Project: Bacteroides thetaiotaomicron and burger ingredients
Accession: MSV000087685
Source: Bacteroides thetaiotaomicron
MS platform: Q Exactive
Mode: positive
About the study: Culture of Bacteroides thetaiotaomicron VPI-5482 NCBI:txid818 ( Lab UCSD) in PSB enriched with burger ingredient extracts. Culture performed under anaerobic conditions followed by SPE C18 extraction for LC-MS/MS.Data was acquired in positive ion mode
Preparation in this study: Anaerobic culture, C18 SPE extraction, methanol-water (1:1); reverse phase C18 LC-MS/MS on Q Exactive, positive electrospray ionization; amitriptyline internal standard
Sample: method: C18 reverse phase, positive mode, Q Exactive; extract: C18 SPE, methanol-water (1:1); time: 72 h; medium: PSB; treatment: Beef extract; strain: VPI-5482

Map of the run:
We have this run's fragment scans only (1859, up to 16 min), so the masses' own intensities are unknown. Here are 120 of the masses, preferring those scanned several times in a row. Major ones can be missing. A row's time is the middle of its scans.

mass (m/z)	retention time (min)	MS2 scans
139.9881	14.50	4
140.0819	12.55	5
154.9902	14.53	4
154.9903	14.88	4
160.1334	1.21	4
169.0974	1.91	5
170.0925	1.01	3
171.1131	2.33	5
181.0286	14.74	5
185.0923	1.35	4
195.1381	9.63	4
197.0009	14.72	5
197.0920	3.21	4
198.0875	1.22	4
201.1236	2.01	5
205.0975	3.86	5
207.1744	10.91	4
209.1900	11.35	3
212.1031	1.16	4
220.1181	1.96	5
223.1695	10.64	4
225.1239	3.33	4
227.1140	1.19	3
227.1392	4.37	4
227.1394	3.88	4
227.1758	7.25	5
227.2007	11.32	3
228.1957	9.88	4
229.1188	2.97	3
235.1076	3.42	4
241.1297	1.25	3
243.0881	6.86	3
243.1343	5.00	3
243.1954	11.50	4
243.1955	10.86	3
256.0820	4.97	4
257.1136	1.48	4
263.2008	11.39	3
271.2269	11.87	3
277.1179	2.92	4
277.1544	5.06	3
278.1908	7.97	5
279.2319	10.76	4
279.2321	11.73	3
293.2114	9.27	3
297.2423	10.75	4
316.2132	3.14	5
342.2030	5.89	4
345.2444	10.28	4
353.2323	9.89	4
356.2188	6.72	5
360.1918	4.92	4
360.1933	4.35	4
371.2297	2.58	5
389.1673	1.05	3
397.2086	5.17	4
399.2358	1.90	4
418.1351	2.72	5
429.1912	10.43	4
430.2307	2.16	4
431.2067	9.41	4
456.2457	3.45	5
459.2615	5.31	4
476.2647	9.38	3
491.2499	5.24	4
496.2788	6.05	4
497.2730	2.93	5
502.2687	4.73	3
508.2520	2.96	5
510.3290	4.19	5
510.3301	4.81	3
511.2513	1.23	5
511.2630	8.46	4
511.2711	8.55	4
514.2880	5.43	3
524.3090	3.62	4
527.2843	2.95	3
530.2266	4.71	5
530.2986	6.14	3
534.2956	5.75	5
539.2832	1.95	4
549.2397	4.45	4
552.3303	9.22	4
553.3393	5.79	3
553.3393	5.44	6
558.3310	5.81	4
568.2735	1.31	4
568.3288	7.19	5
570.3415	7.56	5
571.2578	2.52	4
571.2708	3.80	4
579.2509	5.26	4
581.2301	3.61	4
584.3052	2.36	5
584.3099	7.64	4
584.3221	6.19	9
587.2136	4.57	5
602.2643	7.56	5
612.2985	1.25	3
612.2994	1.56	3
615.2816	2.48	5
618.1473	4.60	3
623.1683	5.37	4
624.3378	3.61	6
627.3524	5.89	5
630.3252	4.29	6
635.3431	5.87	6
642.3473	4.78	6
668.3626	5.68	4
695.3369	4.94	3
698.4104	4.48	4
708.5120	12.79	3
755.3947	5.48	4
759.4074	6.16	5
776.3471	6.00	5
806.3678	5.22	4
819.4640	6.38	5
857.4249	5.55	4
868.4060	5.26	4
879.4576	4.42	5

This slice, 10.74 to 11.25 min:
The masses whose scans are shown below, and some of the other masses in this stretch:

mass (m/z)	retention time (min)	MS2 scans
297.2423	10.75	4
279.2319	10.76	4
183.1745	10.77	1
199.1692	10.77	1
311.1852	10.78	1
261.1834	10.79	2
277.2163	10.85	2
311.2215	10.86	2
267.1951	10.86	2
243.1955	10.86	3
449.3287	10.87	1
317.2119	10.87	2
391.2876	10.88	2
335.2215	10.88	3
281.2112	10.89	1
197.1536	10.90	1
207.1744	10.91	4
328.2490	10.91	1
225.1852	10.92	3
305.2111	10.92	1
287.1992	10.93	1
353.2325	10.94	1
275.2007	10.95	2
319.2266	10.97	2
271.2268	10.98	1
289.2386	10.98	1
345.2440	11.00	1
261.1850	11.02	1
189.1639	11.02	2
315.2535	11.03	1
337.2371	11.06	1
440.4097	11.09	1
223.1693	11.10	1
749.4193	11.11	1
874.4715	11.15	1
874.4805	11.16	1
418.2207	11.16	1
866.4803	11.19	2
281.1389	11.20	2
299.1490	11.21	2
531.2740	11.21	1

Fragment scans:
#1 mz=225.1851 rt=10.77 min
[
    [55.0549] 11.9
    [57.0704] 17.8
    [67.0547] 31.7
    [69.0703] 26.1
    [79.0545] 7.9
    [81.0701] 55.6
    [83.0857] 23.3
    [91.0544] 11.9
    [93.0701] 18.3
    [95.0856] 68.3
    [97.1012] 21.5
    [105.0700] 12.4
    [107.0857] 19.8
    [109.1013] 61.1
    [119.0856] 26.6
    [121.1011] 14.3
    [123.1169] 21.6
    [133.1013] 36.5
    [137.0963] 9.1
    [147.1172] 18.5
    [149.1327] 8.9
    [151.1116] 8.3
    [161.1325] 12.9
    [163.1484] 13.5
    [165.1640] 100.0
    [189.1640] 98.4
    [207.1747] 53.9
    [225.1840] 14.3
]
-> Composition C14H25O2+; not identified further.
Peak assignments: 55.0549 C4H7+; 57.0704 C4H9+; 67.0547 C5H7+; 69.0703 C5H9+; 79.0545 C6H7+; 81.0701 C6H9+; 83.0857 C6H11+; 91.0544 C7H7+; 93.0701 C7H9+; 95.0856 C7H11+; 97.1012 C7H13+; 105.0700 C8H9+; 107.0857 C8H11+; 109.1013 C8H13+; 119.0856 C9H11+; 121.1011 C9H13+; 123.1169 C9H15+; 137.0963 C9H13O+ (loss of C5H12O); 147.1172 C11H15+; 149.1327 C11H17+ (loss of C3H8O2); 151.1116 C10H15O+ (loss of C4H10O); 161.1325 C12H17+; 163.1484 C12H19+ (loss of C2H6O2); 165.1640 C12H21+ (loss of C2H4O2); 189.1640 C14H21+ (loss of 2 H2O); 207.1747 C14H23O+ (loss of H2O); 225.1840 precursor

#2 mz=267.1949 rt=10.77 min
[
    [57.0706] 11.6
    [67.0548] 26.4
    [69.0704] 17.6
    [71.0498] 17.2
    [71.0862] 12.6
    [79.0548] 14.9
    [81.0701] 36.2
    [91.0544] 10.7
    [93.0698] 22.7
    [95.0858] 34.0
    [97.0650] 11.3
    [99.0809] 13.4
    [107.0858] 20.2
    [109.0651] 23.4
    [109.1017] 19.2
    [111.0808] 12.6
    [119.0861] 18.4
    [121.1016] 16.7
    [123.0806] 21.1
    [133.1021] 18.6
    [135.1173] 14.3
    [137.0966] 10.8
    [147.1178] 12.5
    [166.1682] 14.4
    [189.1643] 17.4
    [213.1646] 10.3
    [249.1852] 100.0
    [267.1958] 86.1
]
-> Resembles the [M+H-2H2O]+ spectrum of FA 18:2;O3 (m/z 293.2111); the precursor differs by -C2H2. Ion formula C16H27O3+. Treat the relationship as a lead only.
Peak assignments: 57.0706 C4H9+; 67.0548 C5H7+; 69.0704 C5H9+; 71.0498 C4H7O+; 71.0862 C5H11+; 79.0548 C6H7+; 81.0701 C6H9+; 91.0544 C7H7+; 93.0698 C7H9+; 95.0858 C7H11+; 97.0650 C6H9O+; 99.0809 C6H11O+; 107.0858 C8H11+; 109.0651 C7H9O+; 109.1017 C8H13+; 111.0808 C7H11O+; 119.0861 C9H11+; 121.1016 C9H13+; 123.0806 C8H11O+; 133.1021 C10H13+; 135.1173 C10H15+; 137.0966 C9H13O+; 147.1178 C11H15+; 213.1646 C16H21+ (loss of 3 H2O); 249.1852 C16H25O2+ (loss of H2O); 267.1958 precursor

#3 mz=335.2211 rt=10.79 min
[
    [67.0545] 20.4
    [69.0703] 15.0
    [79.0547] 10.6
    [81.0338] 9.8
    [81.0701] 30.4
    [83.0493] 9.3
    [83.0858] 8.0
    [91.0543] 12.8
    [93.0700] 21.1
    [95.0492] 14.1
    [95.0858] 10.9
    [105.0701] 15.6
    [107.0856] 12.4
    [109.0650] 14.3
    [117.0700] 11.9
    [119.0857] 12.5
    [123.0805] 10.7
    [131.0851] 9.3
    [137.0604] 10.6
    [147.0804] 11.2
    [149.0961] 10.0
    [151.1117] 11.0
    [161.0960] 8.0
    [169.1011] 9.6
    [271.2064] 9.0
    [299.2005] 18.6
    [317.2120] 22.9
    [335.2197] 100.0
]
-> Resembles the [M+H-2H2O]+ spectrum of FA 18:2;O3 (m/z 293.2111); the precursor differs by +C2H2O. Ion formula C20H31O4+. The link is tentative.
Peak assignments: 67.0545 C5H7+; 69.0703 C5H9+; 79.0547 C6H7+; 81.0701 C6H9+; 83.0858 C6H11+; 91.0543 C7H7+; 93.0700 C7H9+; 95.0492 C6H7O+; 95.0858 C7H11+; 105.0701 C8H9+; 107.0856 C8H11+; 109.0650 C7H9O+; 117.0700 C9H9+; 119.0857 C9H11+; 123.0805 C8H11O+; 131.0851 C10H11+; 137.0604 C8H9O2+; 147.0804 C10H11O+; 149.0961 C10H13O+; 151.1117 C10H15O+; 161.0960 C11H13O+; 271.2064 C19H27O+ (loss of CH2O2 + H2O); 299.2005 C20H27O2+ (loss of 2 H2O); 317.2120 C20H29O3+ (loss of H2O); 335.2197 precursor

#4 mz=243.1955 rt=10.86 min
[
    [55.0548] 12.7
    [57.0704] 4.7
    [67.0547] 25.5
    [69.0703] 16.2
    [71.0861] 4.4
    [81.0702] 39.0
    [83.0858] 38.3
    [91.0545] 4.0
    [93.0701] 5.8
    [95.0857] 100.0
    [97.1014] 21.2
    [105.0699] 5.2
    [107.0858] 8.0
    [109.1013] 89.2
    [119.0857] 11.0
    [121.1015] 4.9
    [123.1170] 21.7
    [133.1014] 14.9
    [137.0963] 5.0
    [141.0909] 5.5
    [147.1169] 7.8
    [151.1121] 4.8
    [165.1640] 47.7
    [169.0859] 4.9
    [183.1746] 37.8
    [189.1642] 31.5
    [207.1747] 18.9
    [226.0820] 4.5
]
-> Composition C14H27O3+; not identified further.
Candidates for C14H26O3 [M+H]+, with the chance of each: 0.15 [(Z)-12-hydroxydodec-9-enyl] acetate, CC(=O)OCCCCCCCCC=CCCO; 0.85 other
Peak assignments: 55.0548 C4H7+; 57.0704 C4H9+; 67.0547 C5H7+; 69.0703 C5H9+; 71.0861 C5H11+; 81.0702 C6H9+; 83.0858 C6H11+; 91.0545 C7H7+; 93.0701 C7H9+; 95.0857 C7H11+; 97.1014 C7H13+; 105.0699 C8H9+; 107.0858 C8H11+; 109.1013 C8H13+; 119.0857 C9H11+; 121.1015 C9H13+; 123.1170 C9H15+; 133.1014 C10H13+; 141.0909 C8H13O2+; 147.1169 C11H15+; 165.1640 C12H21+ (loss of C2H6O3); 183.1746 C12H23O+ (loss of C2H4O2); 189.1642 C14H21+ (loss of 3 H2O); 207.1747 C14H23O+ (loss of 2 H2O)

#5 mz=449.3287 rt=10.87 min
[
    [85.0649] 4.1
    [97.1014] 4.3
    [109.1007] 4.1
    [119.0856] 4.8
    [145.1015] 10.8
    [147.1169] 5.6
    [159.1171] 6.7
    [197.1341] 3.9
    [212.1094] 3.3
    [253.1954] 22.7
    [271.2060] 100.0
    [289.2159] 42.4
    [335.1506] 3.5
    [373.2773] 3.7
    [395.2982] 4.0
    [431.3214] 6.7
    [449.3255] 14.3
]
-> Likely formula C27H44O5 ([M+H]+, ion C27H45O5+). Class: Steroids and steroid derivatives.
Peak assignments: 85.0649 C5H9O+; 97.1014 C7H13+; 109.1007 C8H13+; 119.0856 C9H11+; 145.1015 C11H13+; 147.1169 C11H15+; 159.1171 C12H15+; 271.2060 C19H27O+; 289.2159 C19H29O2+; 449.3255 precursor

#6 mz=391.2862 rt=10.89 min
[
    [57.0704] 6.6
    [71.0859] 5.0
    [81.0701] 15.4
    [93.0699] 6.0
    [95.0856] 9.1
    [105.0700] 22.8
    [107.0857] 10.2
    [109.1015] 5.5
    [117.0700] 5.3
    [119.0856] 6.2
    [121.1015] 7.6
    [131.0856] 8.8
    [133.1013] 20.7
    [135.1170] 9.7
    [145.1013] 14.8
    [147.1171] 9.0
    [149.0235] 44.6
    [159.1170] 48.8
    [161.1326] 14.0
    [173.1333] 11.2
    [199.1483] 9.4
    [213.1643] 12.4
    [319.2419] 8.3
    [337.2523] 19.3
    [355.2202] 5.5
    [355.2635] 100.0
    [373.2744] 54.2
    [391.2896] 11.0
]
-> Composition C24H39O4+; not identified further. Class: Steroids and steroid derivatives.
Peak assignments: 57.0704 C4H9+; 71.0859 C5H11+; 81.0701 C6H9+; 93.0699 C7H9+; 95.0856 C7H11+; 105.0700 C8H9+; 107.0857 C8H11+; 109.1015 C8H13+; 117.0700 C9H9+; 119.0856 C9H11+; 121.1015 C9H13+; 131.0856 C10H11+; 133.1013 C10H13+; 135.1170 C10H15+; 145.1013 C11H13+; 147.1171 C11H15+; 149.0235 C8H5O3+; 159.1170 C12H15+; 161.1326 C12H17+; 173.1333 C13H17+; 199.1483 C15H19+; 213.1643 C16H21+; 319.2419 C24H31+; 337.2523 C24H33O+ (loss of 3 H2O); 355.2635 C24H35O2+ (loss of 2 H2O); 373.2744 C24H37O3+ (loss of H2O)

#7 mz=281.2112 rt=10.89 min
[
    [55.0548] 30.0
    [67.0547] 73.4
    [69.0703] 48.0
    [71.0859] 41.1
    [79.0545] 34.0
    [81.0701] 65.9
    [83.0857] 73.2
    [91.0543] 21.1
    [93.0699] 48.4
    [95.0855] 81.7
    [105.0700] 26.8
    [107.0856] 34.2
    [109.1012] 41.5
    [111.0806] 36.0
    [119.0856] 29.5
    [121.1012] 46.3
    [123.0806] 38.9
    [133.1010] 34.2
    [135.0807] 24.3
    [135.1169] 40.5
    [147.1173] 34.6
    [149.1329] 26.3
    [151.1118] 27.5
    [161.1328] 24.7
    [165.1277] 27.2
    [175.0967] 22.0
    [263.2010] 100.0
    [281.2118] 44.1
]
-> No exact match. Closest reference: FA 18:2;O3 ([M+H-2H2O]+ 293.2111), shifted by -12.0000 (-C). That gives C17H29O3+. The scaffold is a hypothesis.
Peak assignments: 55.0548 C4H7+; 67.0547 C5H7+; 69.0703 C5H9+; 71.0859 C5H11+; 79.0545 C6H7+; 81.0701 C6H9+; 83.0857 C6H11+; 91.0543 C7H7+; 93.0699 C7H9+; 95.0855 C7H11+; 105.0700 C8H9+; 107.0856 C8H11+; 109.1012 C8H13+; 111.0806 C7H11O+; 119.0856 C9H11+; 121.1012 C9H13+; 123.0806 C8H11O+; 133.1010 C10H13+; 135.0807 C9H11O+; 135.1169 C10H15+; 147.1173 C11H15+; 149.1329 C11H17+; 151.1118 C10H15O+; 161.1328 C12H17+; 263.2010 C17H27O2+ (loss of H2O); 281.2118 precursor

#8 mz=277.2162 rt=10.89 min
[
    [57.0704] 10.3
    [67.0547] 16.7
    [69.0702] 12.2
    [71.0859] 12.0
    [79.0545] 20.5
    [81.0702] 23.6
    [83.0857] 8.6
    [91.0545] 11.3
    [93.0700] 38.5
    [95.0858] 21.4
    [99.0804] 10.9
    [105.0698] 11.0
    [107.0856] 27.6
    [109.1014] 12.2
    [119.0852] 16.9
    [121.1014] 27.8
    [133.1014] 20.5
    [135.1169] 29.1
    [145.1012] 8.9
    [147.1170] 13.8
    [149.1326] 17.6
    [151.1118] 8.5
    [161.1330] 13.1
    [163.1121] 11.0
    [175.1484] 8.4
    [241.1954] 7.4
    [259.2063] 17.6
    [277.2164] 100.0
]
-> Composition C18H29O2+; not identified further.
Peak assignments: 57.0704 C4H9+; 67.0547 C5H7+; 69.0702 C5H9+; 71.0859 C5H11+; 79.0545 C6H7+; 81.0702 C6H9+; 83.0857 C6H11+; 91.0545 C7H7+; 93.0700 C7H9+; 95.0858 C7H11+; 99.0804 C6H11O+; 105.0698 C8H9+; 107.0856 C8H11+; 109.1014 C8H13+; 119.0852 C9H11+; 121.1014 C9H13+; 133.1014 C10H13+; 135.1169 C10H15+; 145.1012 C11H13+; 147.1170 C11H15+; 149.1326 C11H17+; 151.1118 C10H15O+; 161.1330 C12H17+; 163.1121 C11H15O+; 175.1484 C13H19+; 241.1954 C18H25+ (loss of 2 H2O); 259.2063 C18H27O+ (loss of H2O); 277.2164 precursor

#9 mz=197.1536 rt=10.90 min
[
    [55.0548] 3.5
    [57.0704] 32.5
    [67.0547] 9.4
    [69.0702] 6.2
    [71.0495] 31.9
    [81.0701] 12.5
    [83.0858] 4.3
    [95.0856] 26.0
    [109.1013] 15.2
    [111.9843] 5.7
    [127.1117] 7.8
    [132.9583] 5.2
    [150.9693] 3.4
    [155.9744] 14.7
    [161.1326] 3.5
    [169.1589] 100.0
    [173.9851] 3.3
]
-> Composition C12H21O2+; not identified further.
Peak assignments: 57.0704 C4H9+; 67.0547 C5H7+; 69.0702 C5H9+; 71.0495 C4H7O+; 81.0701 C6H9+; 83.0858 C6H11+; 95.0856 C7H11+; 109.1013 C8H13+ (loss of C4H8O2); 127.1117 C8H15O+ (loss of C4H6O); 169.1589 C11H21O+ (loss of CO)

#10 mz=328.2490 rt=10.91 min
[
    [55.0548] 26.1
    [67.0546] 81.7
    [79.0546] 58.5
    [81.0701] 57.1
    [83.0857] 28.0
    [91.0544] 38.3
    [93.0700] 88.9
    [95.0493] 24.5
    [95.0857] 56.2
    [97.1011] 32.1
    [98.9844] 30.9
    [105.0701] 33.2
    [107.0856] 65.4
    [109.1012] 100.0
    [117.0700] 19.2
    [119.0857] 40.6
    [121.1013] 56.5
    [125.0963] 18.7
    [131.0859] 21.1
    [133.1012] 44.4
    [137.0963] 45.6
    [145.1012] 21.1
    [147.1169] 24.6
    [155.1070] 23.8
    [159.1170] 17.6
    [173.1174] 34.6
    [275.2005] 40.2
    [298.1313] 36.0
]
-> Likely formula C18H30O4 ([M+NH4]+, ion C18H34NO4+).
Peak assignments: 55.0548 C4H7+; 67.0546 C5H7+; 79.0546 C6H7+; 81.0701 C6H9+; 83.0857 C6H11+; 91.0544 C7H7+; 93.0700 C7H9+; 95.0493 C6H7O+; 95.0857 C7H11+; 97.1011 C7H13+; 105.0701 C8H9+; 107.0856 C8H11+; 109.1012 C8H13+; 117.0700 C9H9+; 119.0857 C9H11+; 121.1013 C9H13+; 125.0963 C8H13O+; 131.0859 C10H11+; 133.1012 C10H13+; 137.0963 C9H13O+; 145.1012 C11H13+; 147.1169 C11H15+; 155.1070 C9H15O2+; 159.1170 C12H15+; 173.1174 C9H17O3+; 275.2005 C18H27O2+ (loss of 2 H2O + NH3)

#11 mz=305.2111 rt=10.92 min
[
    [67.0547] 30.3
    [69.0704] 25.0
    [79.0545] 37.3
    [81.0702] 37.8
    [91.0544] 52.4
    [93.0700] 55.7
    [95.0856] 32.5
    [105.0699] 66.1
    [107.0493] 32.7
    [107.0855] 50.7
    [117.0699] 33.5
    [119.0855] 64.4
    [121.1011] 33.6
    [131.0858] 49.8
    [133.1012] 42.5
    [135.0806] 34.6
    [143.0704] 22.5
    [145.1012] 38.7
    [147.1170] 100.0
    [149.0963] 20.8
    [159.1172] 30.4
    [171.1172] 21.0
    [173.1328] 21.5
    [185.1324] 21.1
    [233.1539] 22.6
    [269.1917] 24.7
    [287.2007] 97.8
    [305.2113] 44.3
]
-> Composition C19H29O3+; not identified further.
Peak assignments: 67.0547 C5H7+; 69.0704 C5H9+; 79.0545 C6H7+; 81.0702 C6H9+; 91.0544 C7H7+; 93.0700 C7H9+; 95.0856 C7H11+; 105.0699 C8H9+; 107.0493 C7H7O+; 107.0855 C8H11+; 117.0699 C9H9+; 119.0855 C9H11+; 121.1011 C9H13+; 131.0858 C10H11+; 133.1012 C10H13+; 135.0806 C9H11O+; 143.0704 C7H11O3+; 145.1012 C11H13+; 147.1170 C11H15+; 149.0963 C10H13O+; 159.1172 C12H15+; 171.1172 C13H15+; 173.1328 C13H17+; 185.1324 C14H17+; 233.1539 C15H21O2+ (loss of C4H8O); 269.1917 C19H25O+ (loss of 2 H2O); 287.2007 C19H27O2+ (loss of H2O); 305.2113 precursor

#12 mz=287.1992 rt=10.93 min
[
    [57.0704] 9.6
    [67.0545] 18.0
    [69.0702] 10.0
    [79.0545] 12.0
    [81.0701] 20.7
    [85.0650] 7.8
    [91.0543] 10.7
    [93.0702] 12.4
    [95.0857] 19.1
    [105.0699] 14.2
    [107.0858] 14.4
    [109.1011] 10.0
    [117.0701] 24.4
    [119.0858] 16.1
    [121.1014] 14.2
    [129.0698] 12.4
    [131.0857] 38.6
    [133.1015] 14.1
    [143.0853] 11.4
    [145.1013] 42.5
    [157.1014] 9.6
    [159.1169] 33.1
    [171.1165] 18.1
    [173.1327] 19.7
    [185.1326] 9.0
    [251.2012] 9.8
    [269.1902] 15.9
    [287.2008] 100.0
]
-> Composition C19H27O2+; not identified further.
Peak assignments: 57.0704 C4H9+; 67.0545 C5H7+; 69.0702 C5H9+; 79.0545 C6H7+; 81.0701 C6H9+; 85.0650 C5H9O+; 91.0543 C7H7+; 93.0702 C7H9+; 95.0857 C7H11+; 105.0699 C8H9+; 107.0858 C8H11+; 109.1011 C8H13+; 117.0701 C9H9+; 119.0858 C9H11+; 121.1014 C9H13+; 129.0698 C10H9+; 131.0857 C10H11+; 133.1015 C10H13+; 143.0853 C11H11+; 145.1013 C11H13+; 157.1014 C12H13+; 159.1169 C12H15+; 171.1165 C13H15+; 173.1327 C13H17+; 185.1326 C14H17+; 269.1902 C19H25O+ (loss of H2O); 287.2008 precursor

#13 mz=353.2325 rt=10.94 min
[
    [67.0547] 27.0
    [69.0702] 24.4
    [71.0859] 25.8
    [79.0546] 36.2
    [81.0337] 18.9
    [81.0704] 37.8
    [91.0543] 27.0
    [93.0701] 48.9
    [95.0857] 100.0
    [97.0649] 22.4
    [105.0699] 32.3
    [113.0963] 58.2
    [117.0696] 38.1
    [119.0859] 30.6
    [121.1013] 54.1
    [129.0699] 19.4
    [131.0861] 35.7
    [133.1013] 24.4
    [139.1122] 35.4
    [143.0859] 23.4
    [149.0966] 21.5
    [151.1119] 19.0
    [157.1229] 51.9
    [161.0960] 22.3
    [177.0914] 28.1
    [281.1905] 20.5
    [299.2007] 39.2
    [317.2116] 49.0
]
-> Composition C20H33O5+; not identified further.
Candidates for C20H34O6 [M+H-H2O]+, with the chance of each: 0.06 CCCCCC1OC(C(O)C=CC(O)CC=CCCCC(=O)O)CC1O; 0.04 CCCCCC(O)C1CC(O)C(C=CC(O)CC=CCCCC(=O)O)O1; 0.90 other
Peak assignments: 67.0547 C5H7+; 69.0702 C5H9+; 71.0859 C5H11+; 79.0546 C6H7+; 81.0337 C5H5O+; 81.0704 C6H9+; 91.0543 C7H7+; 93.0701 C7H9+; 95.0857 C7H11+; 97.0649 C6H9O+; 105.0699 C8H9+; 113.0963 C7H13O+; 117.0696 C9H9+; 119.0859 C9H11+; 121.1013 C9H13+; 129.0699 C10H9+; 131.0861 C10H11+; 133.1013 C10H13+; 139.1122 C9H15O+; 143.0859 C11H11+; 149.0966 C10H13O+; 151.1119 C10H15O+; 157.1229 C9H17O2+; 161.0960 C11H13O+; 177.0914 C11H13O2+; 281.1905 C20H25O+; 299.2007 C20H27O2+ (loss of 3 H2O); 317.2116 C20H29O3+ (loss of 2 H2O)

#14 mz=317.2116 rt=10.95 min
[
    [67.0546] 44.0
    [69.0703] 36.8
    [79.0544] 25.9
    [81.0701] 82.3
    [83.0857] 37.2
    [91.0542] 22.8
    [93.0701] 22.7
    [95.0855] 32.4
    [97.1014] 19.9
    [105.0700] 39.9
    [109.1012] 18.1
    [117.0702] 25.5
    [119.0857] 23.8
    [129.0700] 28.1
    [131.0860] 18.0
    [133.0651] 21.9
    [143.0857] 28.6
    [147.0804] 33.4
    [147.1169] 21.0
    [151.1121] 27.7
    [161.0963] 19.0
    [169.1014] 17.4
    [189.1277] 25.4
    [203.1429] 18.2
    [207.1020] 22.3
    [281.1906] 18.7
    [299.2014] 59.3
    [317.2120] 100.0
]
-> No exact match. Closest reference: Prostaglandin A1, CCCCCC(O)C=CC1C=CC(=O)C1CCCCCCC(=O)O ([M+H-H2O]+ 319.2268), shifted by -2.0157 (-H2). Ion formula C20H29O3+. The scaffold is a hypothesis.
Peak assignments: 67.0546 C5H7+; 69.0703 C5H9+; 79.0544 C6H7+; 81.0701 C6H9+; 83.0857 C6H11+; 91.0542 C7H7+; 93.0701 C7H9+; 95.0855 C7H11+; 105.0700 C8H9+; 109.1012 C8H13+; 117.0702 C9H9+; 119.0857 C9H11+; 129.0700 C10H9+; 131.0860 C10H11+; 133.0651 C9H9O+; 143.0857 C11H11+; 147.0804 C10H11O+; 147.1169 C11H15+; 161.0963 C11H13O+; 169.1014 C13H13+; 189.1277 C13H17O+; 203.1429 C14H19O+; 281.1906 C20H25O+ (loss of 2 H2O); 299.2014 C20H27O2+ (loss of H2O); 317.2120 precursor

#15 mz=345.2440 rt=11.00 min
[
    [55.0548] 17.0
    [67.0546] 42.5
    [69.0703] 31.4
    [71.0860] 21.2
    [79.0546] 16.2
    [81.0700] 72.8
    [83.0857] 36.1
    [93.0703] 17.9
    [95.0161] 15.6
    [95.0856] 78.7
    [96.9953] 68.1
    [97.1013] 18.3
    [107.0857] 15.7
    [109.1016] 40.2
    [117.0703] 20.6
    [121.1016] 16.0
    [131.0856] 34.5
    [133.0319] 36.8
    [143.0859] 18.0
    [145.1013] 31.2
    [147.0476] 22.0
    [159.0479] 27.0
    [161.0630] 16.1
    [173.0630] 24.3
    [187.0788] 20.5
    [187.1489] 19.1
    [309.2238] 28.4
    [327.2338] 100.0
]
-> Tentative composition C22H33O3+.
Peak assignments: 55.0548 C4H7+; 67.0546 C5H7+; 69.0703 C5H9+; 71.0860 C5H11+; 79.0546 C6H7+; 81.0700 C6H9+; 83.0857 C6H11+; 93.0703 C7H9+; 95.0856 C7H11+; 97.1013 C7H13+; 107.0857 C8H11+; 109.1016 C8H13+; 117.0703 C9H9+; 121.1016 C9H13+; 131.0856 C10H11+; 143.0859 C11H11+; 145.1013 C11H13+; 187.1489 C14H19+; 327.2338 C22H31O2+ (loss of H2O)

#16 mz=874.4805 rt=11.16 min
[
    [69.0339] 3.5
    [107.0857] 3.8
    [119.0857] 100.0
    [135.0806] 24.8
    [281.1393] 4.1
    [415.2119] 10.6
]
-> Small ions: 135.0806 C9H11O+, 119.0857 C9H11+.

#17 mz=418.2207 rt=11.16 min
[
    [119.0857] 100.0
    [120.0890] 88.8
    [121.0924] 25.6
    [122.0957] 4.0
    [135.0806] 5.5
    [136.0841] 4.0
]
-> Small ions: 135.0806 C9H11O+, 119.0857 C9H11+.

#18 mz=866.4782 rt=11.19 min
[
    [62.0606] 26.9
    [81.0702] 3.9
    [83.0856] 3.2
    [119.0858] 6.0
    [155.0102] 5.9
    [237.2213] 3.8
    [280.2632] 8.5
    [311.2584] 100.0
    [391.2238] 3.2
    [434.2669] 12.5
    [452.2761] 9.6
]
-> Small ions: 119.0858 C9H11+, 62.0606 C2H8NO+.

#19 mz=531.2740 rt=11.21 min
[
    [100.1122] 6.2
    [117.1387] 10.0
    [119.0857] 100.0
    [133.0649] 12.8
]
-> Small ions: 119.0857 C9H11+, 117.1387 C6H17N2+, 100.1122 C6H14N+. Formula candidates: C25H43N2O8S+ 0.34.

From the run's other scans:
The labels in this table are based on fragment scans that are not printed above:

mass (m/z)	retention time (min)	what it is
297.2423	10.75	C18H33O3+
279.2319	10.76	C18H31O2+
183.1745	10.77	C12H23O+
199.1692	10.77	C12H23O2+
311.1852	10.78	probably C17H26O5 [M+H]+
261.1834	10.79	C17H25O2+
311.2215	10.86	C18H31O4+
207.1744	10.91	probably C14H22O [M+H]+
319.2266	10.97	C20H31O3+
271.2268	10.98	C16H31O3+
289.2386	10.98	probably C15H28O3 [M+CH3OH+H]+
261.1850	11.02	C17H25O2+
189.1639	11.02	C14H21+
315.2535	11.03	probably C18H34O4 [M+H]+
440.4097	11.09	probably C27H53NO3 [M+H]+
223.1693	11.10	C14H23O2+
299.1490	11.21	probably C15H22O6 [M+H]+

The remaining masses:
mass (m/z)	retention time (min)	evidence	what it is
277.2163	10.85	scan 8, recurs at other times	C18H29O2+ (perhaps background, or a peak's tail)
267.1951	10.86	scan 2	C16H27O3+
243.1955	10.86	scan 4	C14H27O3+
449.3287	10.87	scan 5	probably C27H44O5 [M+H]+
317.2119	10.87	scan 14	C20H29O3+
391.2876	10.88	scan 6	C24H39O4+
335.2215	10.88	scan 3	C20H31O4+
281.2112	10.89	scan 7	C17H29O3+
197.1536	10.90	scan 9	C12H21O2+
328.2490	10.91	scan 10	probably C18H30O4 [M+NH4]+
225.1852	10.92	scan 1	C14H25O2+
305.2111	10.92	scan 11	C19H29O3+
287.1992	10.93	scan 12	C19H27O2+
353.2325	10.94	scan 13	C20H33O5+
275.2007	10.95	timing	probably [M+H-2H2O]+ of the molecule that gives 328.2490 (C18H30O4)
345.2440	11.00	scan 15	tentatively C22H33O3+
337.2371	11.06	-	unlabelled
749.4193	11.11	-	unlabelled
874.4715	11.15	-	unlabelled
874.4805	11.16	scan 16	unlabelled
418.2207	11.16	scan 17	unlabelled
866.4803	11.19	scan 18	unlabelled
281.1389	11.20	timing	probably [M+H-H2O]+ of the molecule that gives 299.1490 (C15H22O6)
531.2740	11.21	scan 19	unlabelled

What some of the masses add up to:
- At 10.91 min, 2 masses probably come from one molecule, C18H30O4: 328.2490 [M+NH4]+ and 275.2007 [M+H-2H2O]+.
- At 11.21 min, 2 masses probably come from one molecule, C15H22O6: 299.1490 [M+H]+ and 281.1389 [M+H-H2O]+.